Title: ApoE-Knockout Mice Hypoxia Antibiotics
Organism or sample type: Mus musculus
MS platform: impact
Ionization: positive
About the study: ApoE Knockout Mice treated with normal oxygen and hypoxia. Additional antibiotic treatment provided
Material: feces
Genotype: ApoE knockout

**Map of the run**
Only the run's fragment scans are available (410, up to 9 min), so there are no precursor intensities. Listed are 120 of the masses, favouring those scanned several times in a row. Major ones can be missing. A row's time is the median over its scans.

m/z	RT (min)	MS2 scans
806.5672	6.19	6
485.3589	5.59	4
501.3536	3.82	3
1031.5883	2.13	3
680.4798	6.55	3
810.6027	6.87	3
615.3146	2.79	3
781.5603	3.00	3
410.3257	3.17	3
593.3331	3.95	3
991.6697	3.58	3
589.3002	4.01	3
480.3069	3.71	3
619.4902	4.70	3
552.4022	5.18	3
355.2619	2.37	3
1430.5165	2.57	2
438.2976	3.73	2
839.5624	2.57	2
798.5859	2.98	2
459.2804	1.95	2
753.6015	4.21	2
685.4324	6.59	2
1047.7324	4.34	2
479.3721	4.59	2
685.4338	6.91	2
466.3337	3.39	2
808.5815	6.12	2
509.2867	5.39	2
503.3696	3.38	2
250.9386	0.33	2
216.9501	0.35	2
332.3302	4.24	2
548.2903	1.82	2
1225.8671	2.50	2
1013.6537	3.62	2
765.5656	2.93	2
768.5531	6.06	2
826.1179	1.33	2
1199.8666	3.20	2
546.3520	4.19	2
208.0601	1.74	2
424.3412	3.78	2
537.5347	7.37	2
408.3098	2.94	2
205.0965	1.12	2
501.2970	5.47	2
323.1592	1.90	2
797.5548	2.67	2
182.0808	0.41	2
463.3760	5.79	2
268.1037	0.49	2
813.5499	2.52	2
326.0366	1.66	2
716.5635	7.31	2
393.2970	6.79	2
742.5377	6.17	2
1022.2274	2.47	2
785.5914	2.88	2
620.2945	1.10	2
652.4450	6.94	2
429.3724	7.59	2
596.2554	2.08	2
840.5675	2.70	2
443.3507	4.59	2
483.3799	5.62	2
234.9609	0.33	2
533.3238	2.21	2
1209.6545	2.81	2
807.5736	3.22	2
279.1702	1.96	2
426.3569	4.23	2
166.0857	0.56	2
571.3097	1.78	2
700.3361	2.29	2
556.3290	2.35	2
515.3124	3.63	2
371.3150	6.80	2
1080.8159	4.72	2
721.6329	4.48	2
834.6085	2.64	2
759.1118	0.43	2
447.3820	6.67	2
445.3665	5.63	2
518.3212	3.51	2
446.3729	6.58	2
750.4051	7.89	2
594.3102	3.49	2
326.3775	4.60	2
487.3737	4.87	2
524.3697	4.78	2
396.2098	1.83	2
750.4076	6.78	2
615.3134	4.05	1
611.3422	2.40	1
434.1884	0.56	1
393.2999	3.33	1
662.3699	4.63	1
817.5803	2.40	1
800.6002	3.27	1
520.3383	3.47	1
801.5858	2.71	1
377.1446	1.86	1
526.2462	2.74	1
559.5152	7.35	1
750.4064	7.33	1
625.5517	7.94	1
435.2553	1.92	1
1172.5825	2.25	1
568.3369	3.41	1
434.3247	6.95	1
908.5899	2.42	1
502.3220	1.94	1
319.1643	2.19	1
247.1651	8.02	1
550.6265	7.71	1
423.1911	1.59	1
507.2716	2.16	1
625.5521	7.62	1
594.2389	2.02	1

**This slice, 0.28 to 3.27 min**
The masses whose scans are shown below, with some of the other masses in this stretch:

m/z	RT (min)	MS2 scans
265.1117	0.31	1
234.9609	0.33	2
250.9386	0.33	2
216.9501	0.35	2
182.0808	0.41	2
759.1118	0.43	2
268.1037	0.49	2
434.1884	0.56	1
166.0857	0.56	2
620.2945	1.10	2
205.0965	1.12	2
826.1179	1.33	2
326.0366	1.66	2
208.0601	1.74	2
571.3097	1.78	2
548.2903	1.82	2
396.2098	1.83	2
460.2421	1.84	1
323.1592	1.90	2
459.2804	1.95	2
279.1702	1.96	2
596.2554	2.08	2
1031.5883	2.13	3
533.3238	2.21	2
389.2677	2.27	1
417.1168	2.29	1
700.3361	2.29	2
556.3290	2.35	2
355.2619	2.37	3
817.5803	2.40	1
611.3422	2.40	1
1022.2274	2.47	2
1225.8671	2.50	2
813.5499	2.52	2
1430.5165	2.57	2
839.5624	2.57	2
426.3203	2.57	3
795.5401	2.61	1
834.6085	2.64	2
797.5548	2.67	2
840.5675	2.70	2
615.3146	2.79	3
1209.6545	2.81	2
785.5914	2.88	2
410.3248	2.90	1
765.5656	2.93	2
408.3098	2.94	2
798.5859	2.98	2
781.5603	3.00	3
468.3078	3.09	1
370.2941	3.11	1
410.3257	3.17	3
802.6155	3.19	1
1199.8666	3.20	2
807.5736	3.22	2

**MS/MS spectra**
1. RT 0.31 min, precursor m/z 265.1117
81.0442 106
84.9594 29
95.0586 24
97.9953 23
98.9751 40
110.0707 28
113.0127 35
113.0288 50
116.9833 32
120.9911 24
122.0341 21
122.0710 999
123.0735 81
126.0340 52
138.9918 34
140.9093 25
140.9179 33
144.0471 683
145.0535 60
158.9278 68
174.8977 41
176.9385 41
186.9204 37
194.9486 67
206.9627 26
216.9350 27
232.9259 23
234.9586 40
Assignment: Fragments: 145.0535 C4H9N4S+, 144.0471 C6H10NOS+, 122.0710 C6H8N3+, 81.0442 C4H5N2+. Composition C12H17N4OS+; not identified further. Class: Diazines.

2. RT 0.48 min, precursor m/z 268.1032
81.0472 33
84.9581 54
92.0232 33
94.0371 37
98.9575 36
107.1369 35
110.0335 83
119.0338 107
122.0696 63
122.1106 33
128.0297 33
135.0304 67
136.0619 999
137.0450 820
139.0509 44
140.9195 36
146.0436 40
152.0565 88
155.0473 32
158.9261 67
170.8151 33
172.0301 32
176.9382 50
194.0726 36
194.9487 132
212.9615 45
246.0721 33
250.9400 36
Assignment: Fragments: 152.0565 C5H6N5O+, 146.0436 C5H8NO4+, 137.0450 C5H5N4O+, 136.0619 C5H6N5+, 135.0304 C5H3N4O+, 110.0335 C4H4N3O+. C10H14N5O4+; most likely C10H13N5O4 as [M+H]+. No structure assigned. Class: Purine nucleosides.
Chance of each structure for C10H13N5O4 [M+H]+:
- Adenosine, Nc1ncnc2c1ncn2C1OC(CO)C(O)C1O 0.28
- 2-(hydroxymethyl)-5-(2-imino-1H-purin-9-yl)oxolane-3,4-diol, N=c1nc2c(c[nH]1)ncn2C1OC(CO)C(O)C1O 0.04
- other 0.68

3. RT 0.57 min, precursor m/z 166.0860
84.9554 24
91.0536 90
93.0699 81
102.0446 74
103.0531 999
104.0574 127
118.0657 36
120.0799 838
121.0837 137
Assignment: Assigned ions: 120.0799 C8H10N+, 103.0531 C8H7+, 93.0699 C7H9+, 91.0536 C7H7+. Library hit: Phenylalanine; C9H11NO2; [M+H]+; NC(Cc1ccccc1)C(=O)O.

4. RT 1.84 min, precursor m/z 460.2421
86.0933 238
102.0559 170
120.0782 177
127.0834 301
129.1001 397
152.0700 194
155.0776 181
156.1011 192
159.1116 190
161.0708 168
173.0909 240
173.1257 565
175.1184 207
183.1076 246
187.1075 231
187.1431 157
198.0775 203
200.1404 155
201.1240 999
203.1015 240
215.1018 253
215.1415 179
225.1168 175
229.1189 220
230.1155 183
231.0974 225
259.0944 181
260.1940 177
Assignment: By mass alone: 173.0909 C7H13N2O3+, 156.1011 C8H14NO2+, 152.0700 C8H10NO2+. No confident formula. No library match.

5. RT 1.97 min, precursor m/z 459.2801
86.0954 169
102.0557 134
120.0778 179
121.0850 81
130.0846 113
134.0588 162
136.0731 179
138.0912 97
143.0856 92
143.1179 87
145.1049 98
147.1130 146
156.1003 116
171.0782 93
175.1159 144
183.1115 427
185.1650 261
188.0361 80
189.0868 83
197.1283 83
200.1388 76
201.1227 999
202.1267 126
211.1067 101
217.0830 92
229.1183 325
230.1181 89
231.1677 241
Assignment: Fragment formulas: 201.1227 C9H17N2O3+, 183.1115 C9H15N2O2+. C21H39N4O7+; most likely C21H38N4O7 as [M+H]+. No structure assigned.
Chance of each structure for C21H38N4O7 [M+H]+:
- CC(C)CC(NC(=O)C(NC(=O)C(N)CCC(=O)O)C(C)C)C(=O)NC(C(=O)O)C(C)C (in silico) 0.11
- CCC(C)C(NC(=O)C(NC(=O)C(N)CCC(=O)O)C(C)C)C(=O)NC(C(=O)O)C(C)C (in silico) 0.04
- other 0.85

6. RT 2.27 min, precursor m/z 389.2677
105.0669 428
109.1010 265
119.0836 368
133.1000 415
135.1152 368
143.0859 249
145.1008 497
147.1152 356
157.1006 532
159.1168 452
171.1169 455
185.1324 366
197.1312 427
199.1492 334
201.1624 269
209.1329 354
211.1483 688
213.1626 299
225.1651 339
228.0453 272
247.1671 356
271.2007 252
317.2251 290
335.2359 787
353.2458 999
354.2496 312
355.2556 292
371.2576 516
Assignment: Assigned ions: 371.2576 C24H35O3+, 353.2458 C24H33O2+, 335.2359 C24H31O+, 171.1169 C13H15+, 157.1006 C12H13+, 145.1008 C11H13+. Composition C24H37O4+; not identified further. Class: Steroids and steroid derivatives.
Chance of each structure:
- 3-Dehydrocholic acid, CC(CCC(=O)O)C1CCC2C3C(O)CC4CC(=O)CCC4(C)C3CC(O)C12C as [M+H-H2O]+ 0.15
- 3,12-Diketocholanic acid, CC(CCC(=O)O)C1CCC2C3CCC4CC(=O)CCC4(C)C3CC(=O)C12C as [M+H]+ 0.07
- CC(CCC(=O)O)C1CCC2C3C(O)CC4(O)CC(O)CCC4(C)C3CC(O)C12C as [M+H-2H2O]+ 0.05
- CC(CCC(=O)O)C1CCC2C3C(O)C(O)C4CC(O)CCC4(C)C3CC(O)C12C as [M+H-2H2O]+ 0.04
- 1beta-Hydroxycholic acid, CC(CCC(=O)O)C1CCC2C3C(O)CC4CC(O)CC(O)C4(C)C3CC(O)C12C as [M+H-2H2O]+ 0.04
- other 0.65

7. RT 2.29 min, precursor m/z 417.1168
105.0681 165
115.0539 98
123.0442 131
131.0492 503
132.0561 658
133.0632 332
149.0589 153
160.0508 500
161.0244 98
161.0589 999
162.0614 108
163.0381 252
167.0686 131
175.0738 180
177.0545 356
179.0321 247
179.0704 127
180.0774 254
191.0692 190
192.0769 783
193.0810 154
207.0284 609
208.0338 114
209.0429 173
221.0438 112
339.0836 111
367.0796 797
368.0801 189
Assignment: Assigned product ions: 367.0796 C20H15O7+, 207.0284 C10H7O5+, 177.0545 C10H9O3+, 161.0589 C10H9O2+, 133.0632 C9H9O+, 131.0492 C9H7O+. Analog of Cleomiscosin A (COc1cc(C2Oc3c(OC)cc4ccc(=O)oc4c3OC2CO)ccc1O); mass difference +30.0106, +CH2O. Likely C21H20O9, observed as [M+H]+. The scaffold is a hypothesis.

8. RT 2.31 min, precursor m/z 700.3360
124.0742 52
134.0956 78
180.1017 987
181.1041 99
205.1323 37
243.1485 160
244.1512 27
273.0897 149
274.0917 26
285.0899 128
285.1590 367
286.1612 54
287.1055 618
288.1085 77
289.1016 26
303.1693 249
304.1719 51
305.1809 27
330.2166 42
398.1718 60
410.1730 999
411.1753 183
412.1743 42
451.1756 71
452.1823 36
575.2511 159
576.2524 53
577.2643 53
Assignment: Assigned product ions: 410.1730 C19H28N3O5S+, 303.1693 C17H23N2O3+, 180.1017 C10H14NO2+. C35H50N5O8S+; most likely C35H49N5O8S as [M+H]+. No structure assigned. Class: Tetrapyrroles and derivatives.
Chance of each structure for C35H49N5O8S [M+H]+:
- CCC1=C(C)C(Cc2[nH]c(Cc3[nH]c(CC4NC(=O)C(C)=C4CC)c(C)c3CCC(=O)O)c(CCC(=O)NCCS(=O)(=O)O)c2C)NC1=O (in silico) 0.06
- CCC1=C(C)C(Cc2[nH]c(Cc3[nH]c(CC4NC(=O)C(C)=C4CC)c(C)c3CCC(=O)NCCS(=O)(=O)O)c(CCC(=O)O)c2C)NC1=O (in silico) 0.05
- other 0.89

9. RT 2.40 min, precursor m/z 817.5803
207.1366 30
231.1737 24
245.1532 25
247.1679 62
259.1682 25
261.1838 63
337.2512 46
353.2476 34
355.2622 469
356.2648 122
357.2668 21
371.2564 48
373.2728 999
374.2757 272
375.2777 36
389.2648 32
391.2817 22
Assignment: Assigned product ions: 373.2728 C24H37O3+, 371.2564 C24H35O3+, 355.2622 C24H35O2+, 337.2512 C24H33O+, 261.1838 C17H25O2+, 247.1679 C16H23O2+. Composition C48H81O10+; not identified further. Class: Steroids and steroid derivatives.

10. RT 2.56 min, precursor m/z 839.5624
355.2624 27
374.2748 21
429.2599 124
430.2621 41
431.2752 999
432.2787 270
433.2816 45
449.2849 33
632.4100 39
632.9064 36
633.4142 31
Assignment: Composition C48H80NaO10+; not identified further. Class: Steroids and steroid derivatives.

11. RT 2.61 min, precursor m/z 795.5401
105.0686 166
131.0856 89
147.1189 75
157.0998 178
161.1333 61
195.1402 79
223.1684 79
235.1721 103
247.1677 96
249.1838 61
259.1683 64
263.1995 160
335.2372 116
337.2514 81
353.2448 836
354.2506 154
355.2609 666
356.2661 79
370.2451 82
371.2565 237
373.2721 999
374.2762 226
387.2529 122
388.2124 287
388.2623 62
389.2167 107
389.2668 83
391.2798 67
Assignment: Ion formula probably C48H75O9+. Another ion of the same compound would help confirm this.

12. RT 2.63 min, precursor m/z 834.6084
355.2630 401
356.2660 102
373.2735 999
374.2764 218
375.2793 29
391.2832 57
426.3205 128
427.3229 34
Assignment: Fragments: 426.3205 C24H44NO5+, 391.2832 C24H39O4+, 373.2735 C24H37O3+, 355.2630 C24H35O2+. Composition C48H84NO10+; not identified further. Class: Steroids and steroid derivatives.

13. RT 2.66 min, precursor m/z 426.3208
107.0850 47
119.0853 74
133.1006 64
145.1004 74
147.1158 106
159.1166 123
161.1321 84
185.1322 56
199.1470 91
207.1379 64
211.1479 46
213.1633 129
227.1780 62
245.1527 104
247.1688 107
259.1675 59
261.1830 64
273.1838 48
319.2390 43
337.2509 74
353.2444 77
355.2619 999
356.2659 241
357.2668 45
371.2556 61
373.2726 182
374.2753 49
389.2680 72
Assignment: Assigned product ions: 355.2619 C24H35O2+, 213.1633 C16H21+, 159.1166 C12H15+, 147.1158 C11H15+. Level 3: C24H40O5 | [M+NH4]+ | cholic acid or isomer | CC(CCC(=O)O)C1CCC2C3C(O)CC4CC(O)CCC4(C)C3CC(O)C12C

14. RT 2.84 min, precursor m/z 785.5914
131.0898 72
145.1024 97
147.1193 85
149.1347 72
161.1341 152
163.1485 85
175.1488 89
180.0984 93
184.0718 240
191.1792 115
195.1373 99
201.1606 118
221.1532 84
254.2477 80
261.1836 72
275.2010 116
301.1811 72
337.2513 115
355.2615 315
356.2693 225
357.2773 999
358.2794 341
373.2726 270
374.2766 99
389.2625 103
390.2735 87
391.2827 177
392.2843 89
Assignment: Peaks explained: 391.2827 C24H39O4+, 373.2726 C24H37O3+, 357.2773 C24H37O2+, 355.2615 C24H35O2+. Composition C48H81O8+; not identified further.

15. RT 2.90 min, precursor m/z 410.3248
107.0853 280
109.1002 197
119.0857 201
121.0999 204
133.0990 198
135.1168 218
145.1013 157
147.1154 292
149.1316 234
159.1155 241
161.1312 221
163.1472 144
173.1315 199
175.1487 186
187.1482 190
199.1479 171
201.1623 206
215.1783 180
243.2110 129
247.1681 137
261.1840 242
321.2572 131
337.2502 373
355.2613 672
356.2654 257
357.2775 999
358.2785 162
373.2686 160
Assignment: Assigned ions: 357.2775 C24H37O2+, 147.1154 C11H15+. [M+NH4]+ of C24H40O4; probably Deoxycholic acid, CC(CCC(=O)O)C1CCC2C3CCC4CC(O)CCC4(C)C3CC(O)C12C or a near isomer. Class: Steroids and steroid derivatives.
Chance of each structure for C24H40O4 [M+NH4]+:
- Deoxycholic acid, CC(CCC(=O)O)C1CCC2C3CCC4CC(O)CCC4(C)C3CC(O)C12C 0.15
- Hyodeoxycholic acid, CC(CCC(=O)O)C1CCC2C3CC(O)C4CC(O)CCC4(C)C3CCC12C 0.11
- ChenoDeoxyCholic acid, CC(CCC(=O)O)C1CCC2C3C(O)CC4CC(O)CCC4(C)C3CCC12C 0.07
- CC1CCC2(C)C(C1)CC(O)C1C3CCC(C(C)CCC(=O)O)C3C(O)CC12 0.06
- CC(CCC(=O)O)C1CCC2C3CCC4CC(O)CCC4(C)C3C(O)CC12C 0.04
- other 0.57

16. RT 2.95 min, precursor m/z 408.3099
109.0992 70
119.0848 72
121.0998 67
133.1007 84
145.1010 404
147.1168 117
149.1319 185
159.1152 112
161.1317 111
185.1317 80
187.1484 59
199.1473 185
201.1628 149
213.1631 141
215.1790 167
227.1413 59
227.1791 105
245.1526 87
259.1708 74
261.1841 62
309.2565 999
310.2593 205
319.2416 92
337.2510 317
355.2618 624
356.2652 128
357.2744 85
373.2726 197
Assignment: Assigned product ions: 355.2618 C24H35O2+, 309.2565 C23H33+. C24H38O4, [M+NH4]+: 12-Ketolithocholic acid or an isomer (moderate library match). CC(CCC(=O)O)C1CCC2C3CCC4CC(O)CCC4(C)C3CC(=O)C12C. Belongs to Lipids and lipid-like molecules / Steroids and steroid derivatives.

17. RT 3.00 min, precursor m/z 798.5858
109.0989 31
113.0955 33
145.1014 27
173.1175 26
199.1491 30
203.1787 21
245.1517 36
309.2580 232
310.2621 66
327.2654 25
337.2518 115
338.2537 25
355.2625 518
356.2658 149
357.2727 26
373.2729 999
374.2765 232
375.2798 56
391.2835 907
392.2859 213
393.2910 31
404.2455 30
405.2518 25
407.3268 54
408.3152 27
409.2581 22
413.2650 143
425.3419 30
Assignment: Appears at about the same time as scan 16, and the two masses fit one molecule, C24H38O4, as [M+NH4]+ there and [2M+NH4]+ here. The ion is then C48H80NO8+.

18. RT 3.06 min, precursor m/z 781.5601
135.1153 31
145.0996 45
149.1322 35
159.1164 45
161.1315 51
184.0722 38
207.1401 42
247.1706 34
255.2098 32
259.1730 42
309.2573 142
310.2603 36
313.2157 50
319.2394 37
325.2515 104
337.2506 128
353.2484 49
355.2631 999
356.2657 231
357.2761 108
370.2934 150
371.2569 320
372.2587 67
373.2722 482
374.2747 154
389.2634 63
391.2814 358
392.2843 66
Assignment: Comes out with scan 16, and the two masses fit one molecule, C24H38O4, as [M+NH4]+ there and [2M+H]+ here. That would make the ion C48H77O8+.

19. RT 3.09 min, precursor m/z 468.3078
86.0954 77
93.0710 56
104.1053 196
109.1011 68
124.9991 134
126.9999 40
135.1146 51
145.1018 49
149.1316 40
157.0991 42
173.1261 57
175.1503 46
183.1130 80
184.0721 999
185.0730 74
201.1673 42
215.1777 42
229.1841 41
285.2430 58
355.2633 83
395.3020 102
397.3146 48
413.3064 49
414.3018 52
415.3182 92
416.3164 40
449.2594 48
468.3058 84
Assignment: Fragment formulas: 184.0721 C5H15NO4P+, 183.1130 C7H20O3P+, 124.9991 C2H6O4P+, 86.0954 C5H12N+. Lipid: LPC 14:0 (C22H46NO7P, [M+H]+).

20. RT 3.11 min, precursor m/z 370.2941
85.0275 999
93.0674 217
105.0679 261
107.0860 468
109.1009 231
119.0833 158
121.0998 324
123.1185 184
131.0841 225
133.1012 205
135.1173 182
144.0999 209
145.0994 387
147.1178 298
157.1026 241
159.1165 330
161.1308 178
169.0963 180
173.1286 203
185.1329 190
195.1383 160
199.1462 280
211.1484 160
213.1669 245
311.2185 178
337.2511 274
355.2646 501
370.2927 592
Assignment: Assigned ions: 159.1165 C12H15+, 121.0998 C9H13+, 107.0860 C8H11+, 85.0275 C4H5O2+. [M+H]+ of CAR 14:1, C21H39NO4 (rule-based lipid annotation).

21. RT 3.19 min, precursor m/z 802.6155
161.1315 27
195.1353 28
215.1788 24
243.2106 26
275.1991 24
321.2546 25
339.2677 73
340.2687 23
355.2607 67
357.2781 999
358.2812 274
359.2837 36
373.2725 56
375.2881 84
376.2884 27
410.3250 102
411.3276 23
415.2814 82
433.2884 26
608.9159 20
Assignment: [2M+NH4]+ of C24H40O4; probably ChenoDeoxyCholic acid, CC(CCC(=O)O)C1CCC2C3C(O)CC4CC(O)CCC4(C)C3CCC12C or a near isomer. Class: Steroids and steroid derivatives. Another ion of the same compound would help confirm this.

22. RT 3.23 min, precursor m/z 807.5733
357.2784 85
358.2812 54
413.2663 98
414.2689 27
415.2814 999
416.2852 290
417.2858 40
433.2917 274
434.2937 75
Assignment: Comes out with scan 21, and together they fit one molecule, C24H40O4, as [2M+NH4]+ there and [2M+Na]+ here. So this ion is probably C48H80NaO8+.

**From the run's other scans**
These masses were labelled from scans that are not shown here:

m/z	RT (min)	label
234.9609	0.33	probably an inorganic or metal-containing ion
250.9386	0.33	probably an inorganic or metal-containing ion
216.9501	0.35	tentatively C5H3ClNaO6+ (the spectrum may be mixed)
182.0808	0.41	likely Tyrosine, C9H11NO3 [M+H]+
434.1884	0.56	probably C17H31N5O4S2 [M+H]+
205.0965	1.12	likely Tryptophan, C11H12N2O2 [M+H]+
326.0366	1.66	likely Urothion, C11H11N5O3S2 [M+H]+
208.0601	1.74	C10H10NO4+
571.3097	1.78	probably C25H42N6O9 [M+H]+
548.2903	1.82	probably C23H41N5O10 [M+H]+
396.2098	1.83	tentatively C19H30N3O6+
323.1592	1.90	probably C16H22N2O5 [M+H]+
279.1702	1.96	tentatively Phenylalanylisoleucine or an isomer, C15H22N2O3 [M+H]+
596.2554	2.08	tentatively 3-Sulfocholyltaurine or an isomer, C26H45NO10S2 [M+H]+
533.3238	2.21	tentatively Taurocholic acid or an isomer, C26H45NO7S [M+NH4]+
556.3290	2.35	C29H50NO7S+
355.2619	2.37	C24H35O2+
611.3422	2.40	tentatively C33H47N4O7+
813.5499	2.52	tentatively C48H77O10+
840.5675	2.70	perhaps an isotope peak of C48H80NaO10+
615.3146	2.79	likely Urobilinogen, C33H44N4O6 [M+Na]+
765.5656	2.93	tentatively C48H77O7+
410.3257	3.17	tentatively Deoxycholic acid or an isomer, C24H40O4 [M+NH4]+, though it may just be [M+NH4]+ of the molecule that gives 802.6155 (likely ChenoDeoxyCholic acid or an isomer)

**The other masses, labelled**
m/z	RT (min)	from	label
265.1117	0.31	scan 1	C12H17N4OS+
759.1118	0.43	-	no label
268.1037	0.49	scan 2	probably C10H13N5O4 [M+H]+
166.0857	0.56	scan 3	putatively Phenylalanine, C9H11NO2 [M+H]+
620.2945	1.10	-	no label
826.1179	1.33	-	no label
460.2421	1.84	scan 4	no label
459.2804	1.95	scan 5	probably C21H38N4O7 [M+H]+
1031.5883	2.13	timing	probably [2M+H]+ of the molecule that gives 533.3238 (tentatively Taurocholic acid or an isomer)
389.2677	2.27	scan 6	C24H37O4+
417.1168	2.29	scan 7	probably C21H20O9 [M+H]+
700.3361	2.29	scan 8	probably C35H49N5O8S [M+H]+
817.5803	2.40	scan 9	C48H81O10+
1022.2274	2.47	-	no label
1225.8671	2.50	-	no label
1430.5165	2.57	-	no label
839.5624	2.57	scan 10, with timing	probably [2M+Na]+ of the molecule that gives 426.3203 (tentatively cholic acid or an isomer)
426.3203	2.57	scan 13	tentatively cholic acid or an isomer, C24H40O5 [M+NH4]+
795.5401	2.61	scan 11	tentatively C48H75O9+
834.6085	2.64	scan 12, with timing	probably [2M+NH4]+ of the molecule that gives 426.3203 (tentatively cholic acid or an isomer)
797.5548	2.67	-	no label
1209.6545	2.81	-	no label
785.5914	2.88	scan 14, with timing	probably [2M+H]+ of the molecule that gives 410.3248 (likely Deoxycholic acid or an isomer)
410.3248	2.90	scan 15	likely Deoxycholic acid or an isomer, C24H40O4 [M+NH4]+
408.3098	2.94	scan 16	tentatively 12-Ketolithocholic acid or an isomer, C24H38O4 [M+NH4]+
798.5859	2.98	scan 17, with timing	probably [2M+NH4]+ of the molecule that gives 408.3098 (tentatively 12-Ketolithocholic acid or an isomer)
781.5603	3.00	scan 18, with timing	probably [2M+H]+ of the molecule that gives 408.3098 (tentatively 12-Ketolithocholic acid or an isomer)
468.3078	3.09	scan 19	LPC 14:0, C22H46NO7P [M+H]+
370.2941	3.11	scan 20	CAR 14:1, C21H39NO4 [M+H]+
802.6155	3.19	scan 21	likely ChenoDeoxyCholic acid or an isomer, C24H40O4 [2M+NH4]+
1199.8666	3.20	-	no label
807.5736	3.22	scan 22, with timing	probably [2M+Na]+ of the molecule that gives 802.6155 (likely ChenoDeoxyCholic acid or an isomer)

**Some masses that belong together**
- At 2.21 min, 2 masses probably come from one molecule, tentatively Taurocholic acid or an isomer (C26H45NO7S): 533.3238 [M+NH4]+ and 1031.5883 [2M+H]+.
- At 2.57 min, 3 masses probably come from one molecule, tentatively cholic acid or an isomer (C24H40O5): 426.3203 [M+NH4]+, 839.5624 [2M+Na]+ and 834.6085 [2M+NH4]+.
- At 2.90 min, 2 masses probably come from one molecule, likely Deoxycholic acid or an isomer (C24H40O4): 410.3248 [M+NH4]+ and 785.5914 [2M+H]+.
- At 2.94 min, 3 masses probably come from one molecule, tentatively 12-Ketolithocholic acid or an isomer (C24H38O4): 408.3098 [M+NH4]+, 781.5603 [2M+H]+ and 798.5859 [2M+NH4]+.
- At 3.19 min, 2 masses probably come from one molecule, likely ChenoDeoxyCholic acid or an isomer (C24H40O4): 802.6155 [2M+NH4]+ and 807.5736 [2M+Na]+.